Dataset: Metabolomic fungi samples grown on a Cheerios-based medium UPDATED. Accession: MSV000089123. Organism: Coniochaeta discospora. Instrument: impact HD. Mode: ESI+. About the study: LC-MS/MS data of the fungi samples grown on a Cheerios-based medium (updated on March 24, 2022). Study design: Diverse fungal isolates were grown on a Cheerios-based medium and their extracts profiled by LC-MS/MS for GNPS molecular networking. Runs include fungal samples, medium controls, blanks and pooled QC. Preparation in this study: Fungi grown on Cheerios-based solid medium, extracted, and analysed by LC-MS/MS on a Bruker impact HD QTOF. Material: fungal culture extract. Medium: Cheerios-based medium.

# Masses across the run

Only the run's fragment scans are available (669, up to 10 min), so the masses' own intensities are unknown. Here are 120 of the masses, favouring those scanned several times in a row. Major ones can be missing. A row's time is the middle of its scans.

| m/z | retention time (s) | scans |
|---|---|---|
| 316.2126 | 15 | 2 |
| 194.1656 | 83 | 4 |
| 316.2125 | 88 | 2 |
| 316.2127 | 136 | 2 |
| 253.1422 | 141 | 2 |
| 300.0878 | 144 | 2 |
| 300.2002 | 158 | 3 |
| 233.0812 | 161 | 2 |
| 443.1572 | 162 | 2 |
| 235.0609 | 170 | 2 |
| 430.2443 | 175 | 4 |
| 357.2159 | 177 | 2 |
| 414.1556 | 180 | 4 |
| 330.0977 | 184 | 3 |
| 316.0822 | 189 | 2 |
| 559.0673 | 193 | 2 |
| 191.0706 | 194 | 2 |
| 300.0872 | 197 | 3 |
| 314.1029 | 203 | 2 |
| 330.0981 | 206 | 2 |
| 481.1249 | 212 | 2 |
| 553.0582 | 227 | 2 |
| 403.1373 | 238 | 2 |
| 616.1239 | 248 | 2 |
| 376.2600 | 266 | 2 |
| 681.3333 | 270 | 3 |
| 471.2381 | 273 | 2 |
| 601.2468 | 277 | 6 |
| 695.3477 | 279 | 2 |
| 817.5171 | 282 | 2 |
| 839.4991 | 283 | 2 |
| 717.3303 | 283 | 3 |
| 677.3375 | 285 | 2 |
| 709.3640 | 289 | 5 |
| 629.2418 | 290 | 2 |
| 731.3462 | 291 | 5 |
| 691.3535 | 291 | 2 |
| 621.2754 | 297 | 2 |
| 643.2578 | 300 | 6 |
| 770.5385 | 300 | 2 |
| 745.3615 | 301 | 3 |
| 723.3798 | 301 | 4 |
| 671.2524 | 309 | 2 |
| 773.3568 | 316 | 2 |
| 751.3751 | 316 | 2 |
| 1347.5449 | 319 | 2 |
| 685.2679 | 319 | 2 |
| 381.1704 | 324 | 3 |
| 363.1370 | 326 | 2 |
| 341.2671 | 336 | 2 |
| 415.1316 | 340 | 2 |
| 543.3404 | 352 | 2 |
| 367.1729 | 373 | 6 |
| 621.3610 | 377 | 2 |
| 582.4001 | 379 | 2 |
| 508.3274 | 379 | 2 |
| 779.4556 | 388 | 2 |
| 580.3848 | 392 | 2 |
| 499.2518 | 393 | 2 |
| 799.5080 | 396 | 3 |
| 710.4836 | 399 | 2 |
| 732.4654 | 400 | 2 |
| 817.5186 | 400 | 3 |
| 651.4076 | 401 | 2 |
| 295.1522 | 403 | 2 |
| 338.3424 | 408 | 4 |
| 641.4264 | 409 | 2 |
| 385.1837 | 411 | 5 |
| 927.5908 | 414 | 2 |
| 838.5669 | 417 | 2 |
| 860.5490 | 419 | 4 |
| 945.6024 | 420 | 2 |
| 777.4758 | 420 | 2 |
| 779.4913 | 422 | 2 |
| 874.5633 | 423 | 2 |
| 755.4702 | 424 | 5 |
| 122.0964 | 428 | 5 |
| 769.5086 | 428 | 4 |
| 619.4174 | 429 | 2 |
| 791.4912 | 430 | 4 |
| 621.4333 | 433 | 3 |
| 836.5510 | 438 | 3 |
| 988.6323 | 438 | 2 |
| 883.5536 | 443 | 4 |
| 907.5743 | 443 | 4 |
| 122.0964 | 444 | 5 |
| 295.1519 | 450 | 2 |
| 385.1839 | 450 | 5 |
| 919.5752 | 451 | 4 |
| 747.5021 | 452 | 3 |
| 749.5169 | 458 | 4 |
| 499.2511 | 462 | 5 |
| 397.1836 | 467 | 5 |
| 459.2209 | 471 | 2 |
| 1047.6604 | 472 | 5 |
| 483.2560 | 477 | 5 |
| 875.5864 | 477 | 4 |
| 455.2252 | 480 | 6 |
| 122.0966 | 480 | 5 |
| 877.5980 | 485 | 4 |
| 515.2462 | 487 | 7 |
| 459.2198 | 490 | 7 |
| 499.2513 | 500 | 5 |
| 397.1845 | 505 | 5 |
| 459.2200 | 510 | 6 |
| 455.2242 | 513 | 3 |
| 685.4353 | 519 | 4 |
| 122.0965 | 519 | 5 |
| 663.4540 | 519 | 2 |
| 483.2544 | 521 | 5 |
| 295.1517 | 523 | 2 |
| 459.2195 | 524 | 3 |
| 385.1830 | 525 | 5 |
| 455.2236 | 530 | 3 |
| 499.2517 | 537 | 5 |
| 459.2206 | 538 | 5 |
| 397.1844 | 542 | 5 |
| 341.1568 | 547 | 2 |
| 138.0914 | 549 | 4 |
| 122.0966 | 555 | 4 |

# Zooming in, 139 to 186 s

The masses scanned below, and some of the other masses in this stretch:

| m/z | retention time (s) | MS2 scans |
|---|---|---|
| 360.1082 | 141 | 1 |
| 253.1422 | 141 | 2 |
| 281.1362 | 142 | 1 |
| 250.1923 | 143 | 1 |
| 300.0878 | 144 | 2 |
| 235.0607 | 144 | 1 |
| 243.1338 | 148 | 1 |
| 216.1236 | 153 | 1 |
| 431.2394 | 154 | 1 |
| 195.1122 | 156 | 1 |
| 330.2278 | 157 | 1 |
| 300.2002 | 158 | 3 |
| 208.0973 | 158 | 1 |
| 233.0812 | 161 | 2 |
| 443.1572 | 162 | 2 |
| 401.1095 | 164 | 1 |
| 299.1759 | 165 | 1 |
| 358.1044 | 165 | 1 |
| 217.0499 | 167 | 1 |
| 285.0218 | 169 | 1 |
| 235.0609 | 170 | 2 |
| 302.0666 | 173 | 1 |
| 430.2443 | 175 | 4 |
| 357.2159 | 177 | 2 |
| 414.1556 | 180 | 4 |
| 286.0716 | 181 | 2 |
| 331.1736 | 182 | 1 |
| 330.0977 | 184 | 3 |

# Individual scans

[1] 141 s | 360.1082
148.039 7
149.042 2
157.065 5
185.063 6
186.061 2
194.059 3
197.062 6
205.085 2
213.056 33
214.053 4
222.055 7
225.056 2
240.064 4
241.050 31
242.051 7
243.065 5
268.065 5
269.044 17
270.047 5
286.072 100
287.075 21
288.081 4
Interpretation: Tentative composition C18H18NO7+.
Fragment ions:
m/z 148.039 C8H6NO2+
m/z 157.065 C11H9O+
m/z 213.056 C13H9O3+
m/z 222.055 C14H8NO2+
m/z 241.050 C14H9O4+
m/z 243.065 C14H11O4+
m/z 269.044 C15H9O5+ (C3H9NO2 lost)
m/z 286.072 C15H12NO5+ (C3H6O2 lost)

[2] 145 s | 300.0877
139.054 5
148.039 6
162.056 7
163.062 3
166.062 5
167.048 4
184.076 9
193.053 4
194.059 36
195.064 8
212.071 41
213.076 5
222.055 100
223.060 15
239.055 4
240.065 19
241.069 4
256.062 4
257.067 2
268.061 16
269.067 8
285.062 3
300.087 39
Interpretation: Likely formula C16H13NO5 ([M+H]+, ion C16H14NO5+).
Fragment ions:
m/z 139.054 C11H7+
m/z 148.039 C8H6NO2+
m/z 162.056 C9H8NO2+
m/z 184.076 C12H10NO+
m/z 212.071 C13H10NO2+ (C3H4O3 lost)
m/z 222.055 C14H8NO2+ (C2H6O3 lost)
m/z 256.062 C14H10NO4+ (C2H4O lost)
m/z 268.061 C15H10NO4+ (CH4O lost)
m/z 300.087 C16H14NO5+ precursor

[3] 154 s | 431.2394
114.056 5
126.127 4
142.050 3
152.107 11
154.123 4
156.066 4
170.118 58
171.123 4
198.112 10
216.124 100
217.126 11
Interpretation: The ion at 216.124 would be the monomer if this is a proton-bound dimer. Formula candidates: C20H35N2O8+ 0.46. Fragments with one fitting formula: 170.118 C9H16NO2+, 152.107 C9H14NO+.

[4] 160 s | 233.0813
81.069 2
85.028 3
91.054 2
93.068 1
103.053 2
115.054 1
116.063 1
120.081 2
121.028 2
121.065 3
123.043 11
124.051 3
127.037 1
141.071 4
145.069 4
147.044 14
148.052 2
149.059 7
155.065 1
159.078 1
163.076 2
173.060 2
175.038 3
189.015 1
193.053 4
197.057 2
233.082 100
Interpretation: Neutral losses: C2H4O2 to 173.060.

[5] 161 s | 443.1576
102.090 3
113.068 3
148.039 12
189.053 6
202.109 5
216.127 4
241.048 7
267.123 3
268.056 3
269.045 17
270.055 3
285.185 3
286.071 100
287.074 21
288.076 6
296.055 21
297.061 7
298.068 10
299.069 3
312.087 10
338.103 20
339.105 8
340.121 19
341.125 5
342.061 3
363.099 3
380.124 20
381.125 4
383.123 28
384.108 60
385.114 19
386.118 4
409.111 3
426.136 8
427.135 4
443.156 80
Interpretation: Tentative composition C21H23N4O7+.
Possible structures for C21H22N4O7 [M+H]+ (probability):
NC(N)=NCCCC(N=c1oc2c(c(O)c1-c1ccc(O)cc1)C(=O)CC(O)=C2)C(=O)O, p=0.11
NC(N)=NCCCC(NC(=O)COc1ccc2c(c1)OC(=Cc1ccco1)C2=O)C(=O)O, p=0.08
N=C(N)NCCCC(NC(=O)c1cc(O)c2c(c1)Cc1cc(O)cc(O)c1C2=O)C(=O)O (in silico), p=0.05
not listed, p=0.76
Fragment ions:
m/z 148.039 C8H6NO2+
m/z 202.109 C9H16NO4+
m/z 269.045 C15H9O5+
m/z 286.071 C15H12NO5+
m/z 296.055 C14H8N4O4+•
m/z 298.068 C11H12N3O7+
m/z 312.087 C17H14NO5+
m/z 338.103 C19H16NO5+
m/z 380.124 C20H18N3O5+ (CH5NO2 lost)
m/z 384.108 C20H18NO7+ (CH5N3 lost)
m/z 443.156 C21H23N4O7+ precursor

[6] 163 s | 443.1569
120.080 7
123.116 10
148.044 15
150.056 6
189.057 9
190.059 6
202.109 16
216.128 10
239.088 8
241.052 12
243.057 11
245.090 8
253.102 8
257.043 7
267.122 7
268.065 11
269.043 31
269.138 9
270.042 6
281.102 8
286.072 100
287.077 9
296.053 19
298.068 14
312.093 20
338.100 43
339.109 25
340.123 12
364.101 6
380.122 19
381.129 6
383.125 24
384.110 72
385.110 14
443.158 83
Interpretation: Tentative composition C21H23N4O7+.
Possible structures for C21H22N4O7 [M+H]+ (probability):
NC(N)=NCCCC(N=c1oc2c(c(O)c1-c1ccc(O)cc1)C(=O)CC(O)=C2)C(=O)O, p=0.11
NC(N)=NCCCC(NC(=O)COc1ccc2c(c1)OC(=Cc1ccco1)C2=O)C(=O)O, p=0.08
N=C(N)NCCCC(NC(=O)c1cc(O)c2c(c1)Cc1cc(O)cc(O)c1C2=O)C(=O)O (in silico), p=0.05
not listed, p=0.76
Fragment ions:
m/z 120.080 C8H10N+
m/z 202.109 C9H16NO4+
m/z 239.088 C7H15N2O7+
m/z 269.043 C13H7N3O4+•
m/z 281.102 C14H17O6+
m/z 286.072 C15H12NO5+
m/z 298.068 C11H12N3O7+
m/z 338.100 C17H14N4O4+•
m/z 339.109 C17H15N4O4+
m/z 383.125 C20H19N2O6+ (CH4N2O lost)
m/z 384.110 C20H18NO7+ (CH5N3 lost)
m/z 443.158 C21H23N4O7+ precursor

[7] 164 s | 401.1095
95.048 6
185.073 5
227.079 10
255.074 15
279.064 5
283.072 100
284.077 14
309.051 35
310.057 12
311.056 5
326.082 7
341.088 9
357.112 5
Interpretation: Formula candidates: C18H17N4O7+ 0.50.

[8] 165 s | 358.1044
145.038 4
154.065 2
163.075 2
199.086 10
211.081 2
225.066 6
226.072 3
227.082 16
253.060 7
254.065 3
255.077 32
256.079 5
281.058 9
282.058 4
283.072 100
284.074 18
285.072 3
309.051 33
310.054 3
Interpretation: Tentative composition C17H16N3O6+.
Fragment ions:
m/z 199.086 C12H11N2O+
m/z 225.066 C13H9N2O2+
m/z 227.082 C13H11N2O2+
m/z 255.077 C14H11N2O3+
m/z 283.072 C15H11N2O4+ (C2H5NO2 lost)
m/z 309.051 C16H9N2O5+

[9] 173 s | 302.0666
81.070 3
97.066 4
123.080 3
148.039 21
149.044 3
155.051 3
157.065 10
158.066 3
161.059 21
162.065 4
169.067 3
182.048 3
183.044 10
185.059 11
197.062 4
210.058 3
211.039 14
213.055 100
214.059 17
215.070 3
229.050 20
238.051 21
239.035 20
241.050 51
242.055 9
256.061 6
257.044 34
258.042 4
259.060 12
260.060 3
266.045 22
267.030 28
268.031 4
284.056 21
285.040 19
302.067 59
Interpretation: Likely formula C15H11NO6 ([M+H]+, ion C15H12NO6+).
Fragment ions:
m/z 148.039 C8H6NO2+
m/z 157.065 C11H9O+
m/z 161.059 C10H9O2+
m/z 183.044 C12H7O2+
m/z 211.039 C13H7O3+ (C2H5NO3 lost)
m/z 213.055 C13H9O3+ (C2H3NO3 lost)
m/z 229.050 C13H9O4+ (C2H3NO2 lost)
m/z 238.051 C14H8NO3+ (CH2O2 + H2O lost)
m/z 241.050 C14H9O4+ (CH3NO2 lost)
m/z 256.061 C14H10NO4+ (CH2O2 lost)
m/z 257.044 C14H9O5+ (CH3NO lost)
m/z 259.060 C14H11O5+ (HNCO lost)
m/z 266.045 C15H8NO4+ (2 H2O lost)
m/z 284.056 C15H10NO5+ (H2O lost)
m/z 285.040 C15H9O6+ (NH3 lost)
m/z 302.067 C15H12NO6+ precursor

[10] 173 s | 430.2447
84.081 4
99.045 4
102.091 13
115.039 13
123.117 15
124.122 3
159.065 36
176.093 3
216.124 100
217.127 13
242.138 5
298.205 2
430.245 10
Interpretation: [M+H]+ of C21H35NO8, probably COC(=O)CCC(=O)OCCN1C(C)(C)CC(OC(=O)CCC(=O)OC)CC1(C)C. Likely class: Carboxylic acids and derivatives.
Possible structures for C21H35NO8 [M+H]+ (probability):
COC(=O)CCC(=O)OCCN1C(C)(C)CC(OC(=O)CCC(=O)OC)CC1(C)C, p=0.78
not listed, p=0.22
Fragment ions:
m/z 102.091 C5H12NO+
m/z 115.039 C5H7O3+ (piece *C(=O)CCC(=O)OC)
m/z 123.117 C9H15+
m/z 159.065 C7H11O4+ (piece *CCOC(=O)CCC(=O)OC)
m/z 216.124 C10H18NO4+
m/z 242.138 C12H20NO4+
m/z 430.245 C21H36NO8+ precursor

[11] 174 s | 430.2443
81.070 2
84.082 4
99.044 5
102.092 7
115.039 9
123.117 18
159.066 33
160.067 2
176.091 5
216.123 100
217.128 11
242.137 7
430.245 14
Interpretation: [M+H]+ of C21H35NO8, probably COC(=O)CCC(=O)OCCN1C(C)(C)CC(OC(=O)CCC(=O)OC)CC1(C)C. Likely class: Carboxylic acids and derivatives.
Possible structures for C21H35NO8 [M+H]+ (probability):
COC(=O)CCC(=O)OCCN1C(C)(C)CC(OC(=O)CCC(=O)OC)CC1(C)C, p=0.78
not listed, p=0.22
Fragment ions:
m/z 99.044 C5H7O2+
m/z 102.092 C5H12NO+
m/z 115.039 C5H7O3+ (piece *C(=O)CCC(=O)OC)
m/z 123.117 C9H15+
m/z 159.066 C7H11O4+ (piece *CCOC(=O)CCC(=O)OC)
m/z 176.091 C7H14NO4+
m/z 216.123 C10H18NO4+
m/z 430.245 C21H36NO8+ precursor

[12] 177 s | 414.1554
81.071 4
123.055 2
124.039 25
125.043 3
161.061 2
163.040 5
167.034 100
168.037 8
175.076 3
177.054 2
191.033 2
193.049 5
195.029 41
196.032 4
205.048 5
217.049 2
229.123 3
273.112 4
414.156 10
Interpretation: Likely formula C22H23NO7 ([M+H]+, ion C22H24NO7+).
Fragment ions:
m/z 124.039 C6H6NO2+
m/z 167.034 C8H7O4+
m/z 195.029 C9H7O5+
m/z 273.112 C16H17O4+
m/z 414.156 C22H24NO7+ precursor

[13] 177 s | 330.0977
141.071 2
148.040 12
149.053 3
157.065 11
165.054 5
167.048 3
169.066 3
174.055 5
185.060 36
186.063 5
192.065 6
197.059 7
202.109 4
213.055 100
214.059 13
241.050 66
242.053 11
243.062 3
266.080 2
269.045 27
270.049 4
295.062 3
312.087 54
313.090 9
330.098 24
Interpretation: Likely formula C17H15NO6 ([M+H]+, ion C17H16NO6+).
Fragment ions:
m/z 148.040 C8H6NO2+
m/z 157.065 C11H9O+
m/z 165.054 C9H9O3+
m/z 174.055 C10H8NO2+
m/z 185.060 C12H9O2+
m/z 192.065 C10H10NO3+
m/z 213.055 C13H9O3+
m/z 241.050 C14H9O4+ (C3H7NO2 lost)
m/z 269.045 C15H9O5+ (C2H7NO lost)
m/z 312.087 C17H14NO5+ (H2O lost)
m/z 330.098 C17H16NO6+ precursor

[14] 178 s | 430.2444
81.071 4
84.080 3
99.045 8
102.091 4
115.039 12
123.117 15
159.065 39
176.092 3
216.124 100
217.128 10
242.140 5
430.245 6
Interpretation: [M+H]+ of C21H35NO8, probably COC(=O)CCC(=O)OCCN1C(C)(C)CC(OC(=O)CCC(=O)OC)CC1(C)C.
Possible structures for C21H35NO8 [M+H]+ (probability):
COC(=O)CCC(=O)OCCN1C(C)(C)CC(OC(=O)CCC(=O)OC)CC1(C)C, p=0.78
not listed, p=0.22
Fragment ions:
m/z 81.071 C6H9+
m/z 99.045 C5H7O2+
m/z 102.091 C5H12NO+
m/z 115.039 C5H7O3+ (piece *C(=O)CCC(=O)OC)
m/z 123.117 C9H15+
m/z 159.065 C7H11O4+ (piece *CCOC(=O)CCC(=O)OC)
m/z 216.124 C10H18NO4+
m/z 430.245 C21H36NO8+ precursor

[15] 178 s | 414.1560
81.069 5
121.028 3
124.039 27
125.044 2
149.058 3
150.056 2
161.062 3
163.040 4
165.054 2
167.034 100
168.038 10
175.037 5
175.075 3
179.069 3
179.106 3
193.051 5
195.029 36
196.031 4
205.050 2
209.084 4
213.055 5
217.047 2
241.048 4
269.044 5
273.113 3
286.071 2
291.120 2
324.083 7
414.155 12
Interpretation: Likely formula C22H23NO7 ([M+H]+, ion C22H24NO7+).
Fragment ions:
m/z 124.039 C6H6NO2+
m/z 163.040 C9H7O3+
m/z 167.034 C8H7O4+
m/z 193.051 C10H9O4+
m/z 195.029 C9H7O5+
m/z 213.055 C13H9O3+
m/z 269.044 C15H9O5+
m/z 414.155 C22H24NO7+ precursor

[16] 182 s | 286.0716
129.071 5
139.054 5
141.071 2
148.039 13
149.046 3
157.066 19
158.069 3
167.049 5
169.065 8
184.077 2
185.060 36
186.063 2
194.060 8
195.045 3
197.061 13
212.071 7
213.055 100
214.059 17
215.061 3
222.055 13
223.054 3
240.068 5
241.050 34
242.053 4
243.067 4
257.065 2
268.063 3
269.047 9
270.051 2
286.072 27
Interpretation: Likely formula C15H11NO5 ([M+H]+, ion C15H12NO5+).
Possible structures for C15H11NO5 [M+H]+ (probability):
O=Cc1cc(O)c(O)c(C2NC(=O)c3c(O)cccc32)c1, p=0.21
not listed, p=0.79
Fragment ions:
m/z 129.071 C10H9+
m/z 139.054 C11H7+
m/z 148.039 C8H6NO2+
m/z 157.066 C11H9O+
m/z 167.049 C12H7O+
m/z 169.065 C12H9O+
m/z 185.060 C12H9O2+
m/z 194.060 C13H8NO+ (C2H4O4 lost)
m/z 197.061 C13H9O2+ (C2H3NO3 lost)
m/z 212.071 C13H10NO2+ (C2H2O3 lost)
m/z 213.055 C13H9O3+ (C2H3NO2 lost)
m/z 222.055 C14H8NO2+ (CH2O2 + H2O lost)
m/z 241.050 C14H9O4+ (CH3NO lost)
m/z 286.072 C15H12NO5+ precursor

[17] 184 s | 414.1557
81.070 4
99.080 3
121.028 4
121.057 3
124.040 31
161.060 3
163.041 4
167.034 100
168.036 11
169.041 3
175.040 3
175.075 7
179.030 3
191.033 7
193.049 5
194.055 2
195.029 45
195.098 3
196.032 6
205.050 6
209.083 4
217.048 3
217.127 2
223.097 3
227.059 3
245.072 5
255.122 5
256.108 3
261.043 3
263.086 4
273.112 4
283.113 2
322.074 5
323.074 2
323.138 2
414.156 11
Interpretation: Likely formula C22H23NO7 ([M+H]+, ion C22H24NO7+).
Fragment ions:
m/z 124.040 C6H6NO2+
m/z 167.034 C8H7O4+
m/z 193.049 C10H9O4+
m/z 195.029 C9H7O5+
m/z 205.050 C11H9O4+
m/z 255.122 C13H19O5+
m/z 273.112 C16H17O4+
m/z 414.156 C22H24NO7+ precursor

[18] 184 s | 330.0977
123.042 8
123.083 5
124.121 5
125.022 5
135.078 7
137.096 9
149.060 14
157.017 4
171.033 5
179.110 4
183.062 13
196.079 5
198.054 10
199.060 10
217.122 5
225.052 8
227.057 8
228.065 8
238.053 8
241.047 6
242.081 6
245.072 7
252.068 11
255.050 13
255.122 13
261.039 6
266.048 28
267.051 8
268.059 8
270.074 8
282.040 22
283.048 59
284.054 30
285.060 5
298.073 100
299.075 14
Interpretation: The ion is C17H16NO6+.

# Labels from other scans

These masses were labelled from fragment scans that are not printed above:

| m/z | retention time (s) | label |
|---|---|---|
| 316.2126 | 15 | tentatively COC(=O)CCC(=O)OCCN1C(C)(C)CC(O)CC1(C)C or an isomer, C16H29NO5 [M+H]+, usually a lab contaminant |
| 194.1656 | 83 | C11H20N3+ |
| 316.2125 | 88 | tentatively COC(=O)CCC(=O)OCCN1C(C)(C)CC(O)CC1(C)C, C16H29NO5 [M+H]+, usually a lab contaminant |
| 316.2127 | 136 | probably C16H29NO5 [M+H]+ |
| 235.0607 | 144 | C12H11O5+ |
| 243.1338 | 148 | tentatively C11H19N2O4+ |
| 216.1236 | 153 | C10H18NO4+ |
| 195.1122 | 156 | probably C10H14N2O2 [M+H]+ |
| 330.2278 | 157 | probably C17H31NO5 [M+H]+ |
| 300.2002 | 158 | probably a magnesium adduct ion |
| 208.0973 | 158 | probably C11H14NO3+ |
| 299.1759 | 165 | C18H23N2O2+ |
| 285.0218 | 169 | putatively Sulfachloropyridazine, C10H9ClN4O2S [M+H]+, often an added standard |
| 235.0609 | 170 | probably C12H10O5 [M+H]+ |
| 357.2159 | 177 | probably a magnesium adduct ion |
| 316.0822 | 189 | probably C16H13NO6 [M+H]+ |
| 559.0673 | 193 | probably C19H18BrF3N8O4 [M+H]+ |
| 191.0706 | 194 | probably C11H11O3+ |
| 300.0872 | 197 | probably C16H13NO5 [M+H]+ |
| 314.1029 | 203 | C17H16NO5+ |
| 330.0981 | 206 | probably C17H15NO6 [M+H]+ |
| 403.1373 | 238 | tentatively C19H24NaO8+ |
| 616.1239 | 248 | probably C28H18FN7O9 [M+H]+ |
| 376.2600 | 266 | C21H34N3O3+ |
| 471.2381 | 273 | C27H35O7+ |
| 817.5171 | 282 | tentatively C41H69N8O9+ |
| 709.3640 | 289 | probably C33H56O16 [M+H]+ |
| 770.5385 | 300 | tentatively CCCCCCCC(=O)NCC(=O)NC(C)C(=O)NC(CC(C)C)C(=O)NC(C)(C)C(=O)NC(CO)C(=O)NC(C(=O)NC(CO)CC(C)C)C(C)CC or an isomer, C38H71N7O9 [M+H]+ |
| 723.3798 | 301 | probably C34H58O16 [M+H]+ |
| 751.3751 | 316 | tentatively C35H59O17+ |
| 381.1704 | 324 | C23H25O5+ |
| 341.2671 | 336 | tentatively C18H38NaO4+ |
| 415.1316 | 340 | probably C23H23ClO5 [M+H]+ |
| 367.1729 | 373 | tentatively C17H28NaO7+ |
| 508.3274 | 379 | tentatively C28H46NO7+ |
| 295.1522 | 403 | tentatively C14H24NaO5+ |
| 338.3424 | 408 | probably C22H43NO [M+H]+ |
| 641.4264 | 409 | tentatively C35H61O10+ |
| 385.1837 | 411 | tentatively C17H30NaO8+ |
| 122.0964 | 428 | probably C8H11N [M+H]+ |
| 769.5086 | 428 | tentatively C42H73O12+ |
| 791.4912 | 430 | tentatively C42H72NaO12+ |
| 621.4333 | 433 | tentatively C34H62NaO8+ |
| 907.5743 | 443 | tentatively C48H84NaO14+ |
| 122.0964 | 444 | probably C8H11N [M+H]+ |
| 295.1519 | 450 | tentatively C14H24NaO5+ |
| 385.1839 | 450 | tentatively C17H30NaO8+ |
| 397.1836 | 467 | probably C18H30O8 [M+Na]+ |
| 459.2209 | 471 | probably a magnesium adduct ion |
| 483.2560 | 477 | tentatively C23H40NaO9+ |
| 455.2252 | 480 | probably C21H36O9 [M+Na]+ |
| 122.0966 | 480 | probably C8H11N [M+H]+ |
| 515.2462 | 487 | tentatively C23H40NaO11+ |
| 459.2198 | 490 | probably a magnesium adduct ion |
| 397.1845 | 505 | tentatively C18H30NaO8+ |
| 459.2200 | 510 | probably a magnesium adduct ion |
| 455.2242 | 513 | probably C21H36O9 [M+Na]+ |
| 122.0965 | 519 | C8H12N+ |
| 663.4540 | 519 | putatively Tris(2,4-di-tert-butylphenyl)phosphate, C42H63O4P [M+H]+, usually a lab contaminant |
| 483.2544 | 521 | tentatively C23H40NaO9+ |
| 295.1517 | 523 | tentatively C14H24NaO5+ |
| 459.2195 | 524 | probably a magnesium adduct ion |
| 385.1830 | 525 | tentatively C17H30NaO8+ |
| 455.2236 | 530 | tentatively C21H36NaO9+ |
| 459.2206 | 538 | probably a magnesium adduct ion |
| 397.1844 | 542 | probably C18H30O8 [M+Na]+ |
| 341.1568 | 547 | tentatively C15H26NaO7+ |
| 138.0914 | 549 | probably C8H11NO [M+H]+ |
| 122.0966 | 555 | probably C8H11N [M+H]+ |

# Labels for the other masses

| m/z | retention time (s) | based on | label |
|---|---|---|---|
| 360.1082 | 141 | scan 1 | tentatively C18H18NO7+ |
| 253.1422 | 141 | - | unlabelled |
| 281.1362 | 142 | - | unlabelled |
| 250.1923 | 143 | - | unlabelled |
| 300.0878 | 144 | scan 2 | probably C16H13NO5 [M+H]+ |
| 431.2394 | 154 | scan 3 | unlabelled |
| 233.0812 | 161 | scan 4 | unlabelled |
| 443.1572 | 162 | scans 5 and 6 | tentatively C21H23N4O7+ |
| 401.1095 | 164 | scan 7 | unlabelled |
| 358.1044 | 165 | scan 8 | tentatively C17H16N3O6+ |
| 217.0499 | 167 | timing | probably [M+H-H2O]+ of the molecule that gives 235.0609 (C12H10O5) |
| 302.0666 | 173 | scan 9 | probably C15H11NO6 [M+H]+ |
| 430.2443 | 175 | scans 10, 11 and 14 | likely COC(=O)CCC(=O)OCCN1C(C)(C)CC(OC(=O)CCC(=O)OC)CC1(C)C, C21H35NO8 [M+H]+, usually a lab contaminant |
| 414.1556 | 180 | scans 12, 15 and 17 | probably C22H23NO7 [M+H]+ |
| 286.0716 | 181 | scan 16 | probably C15H11NO5 [M+H]+ |
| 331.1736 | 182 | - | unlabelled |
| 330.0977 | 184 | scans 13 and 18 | probably C17H15NO6 [M+H]+ |
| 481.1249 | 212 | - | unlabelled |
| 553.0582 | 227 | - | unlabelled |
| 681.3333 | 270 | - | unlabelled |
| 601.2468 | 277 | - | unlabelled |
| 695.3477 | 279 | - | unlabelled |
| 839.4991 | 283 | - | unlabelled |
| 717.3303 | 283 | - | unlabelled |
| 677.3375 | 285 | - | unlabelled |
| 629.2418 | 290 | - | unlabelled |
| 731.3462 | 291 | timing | probably [M+Na]+ of the molecule that gives 709.3640 (C33H56O16) |
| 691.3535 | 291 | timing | probably [M+H-H2O]+ of the molecule that gives 709.3640 (C33H56O16) |
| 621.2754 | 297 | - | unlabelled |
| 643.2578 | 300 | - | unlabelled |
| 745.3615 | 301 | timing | probably [M+Na]+ of the molecule that gives 723.3798 (C34H58O16) |
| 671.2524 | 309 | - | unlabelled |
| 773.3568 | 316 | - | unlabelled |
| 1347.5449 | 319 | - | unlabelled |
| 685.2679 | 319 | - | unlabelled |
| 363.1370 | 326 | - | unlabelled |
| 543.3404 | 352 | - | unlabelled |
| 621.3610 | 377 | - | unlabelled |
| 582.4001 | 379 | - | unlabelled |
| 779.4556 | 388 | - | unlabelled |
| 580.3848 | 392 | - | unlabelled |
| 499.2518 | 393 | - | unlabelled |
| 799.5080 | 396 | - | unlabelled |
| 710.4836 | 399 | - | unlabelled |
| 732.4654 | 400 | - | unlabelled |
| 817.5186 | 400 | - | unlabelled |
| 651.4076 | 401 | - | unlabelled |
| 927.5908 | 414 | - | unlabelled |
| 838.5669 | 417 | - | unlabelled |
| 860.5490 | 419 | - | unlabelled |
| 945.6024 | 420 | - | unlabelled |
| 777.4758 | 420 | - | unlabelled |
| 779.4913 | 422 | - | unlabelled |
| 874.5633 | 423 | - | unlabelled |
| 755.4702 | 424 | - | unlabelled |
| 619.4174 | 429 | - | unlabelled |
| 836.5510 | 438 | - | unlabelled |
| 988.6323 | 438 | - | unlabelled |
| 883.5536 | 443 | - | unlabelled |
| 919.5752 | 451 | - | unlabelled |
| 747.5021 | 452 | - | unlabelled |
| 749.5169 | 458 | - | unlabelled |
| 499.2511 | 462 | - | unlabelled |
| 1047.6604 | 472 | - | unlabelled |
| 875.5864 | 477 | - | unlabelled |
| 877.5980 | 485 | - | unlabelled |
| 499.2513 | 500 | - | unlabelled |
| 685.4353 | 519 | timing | probably [M+Na]+ of the molecule that gives 663.4540 (putatively Tris(2,4-di-tert-butylphenyl)phosphate), usually a lab contaminant |
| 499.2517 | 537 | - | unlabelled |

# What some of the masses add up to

- At 170 s, 2 masses probably come from one molecule, C12H10O5: 235.0609 [M+H]+ and 217.0499 [M+H-H2O]+.
- At 289 s, 3 masses probably come from one molecule, C33H56O16: 709.3640 [M+H]+, 731.3462 [M+Na]+ and 691.3535 [M+H-H2O]+.
- At 301 s, 2 masses probably come from one molecule, C34H58O16: 723.3798 [M+H]+ and 745.3615 [M+Na]+.
- At 519 s, 2 masses probably come from one molecule, putatively Tris(2,4-di-tert-butylphenyl)phosphate (C42H63O4P), usually a lab contaminant: 663.4540 [M+H]+ and 685.4353 [M+Na]+.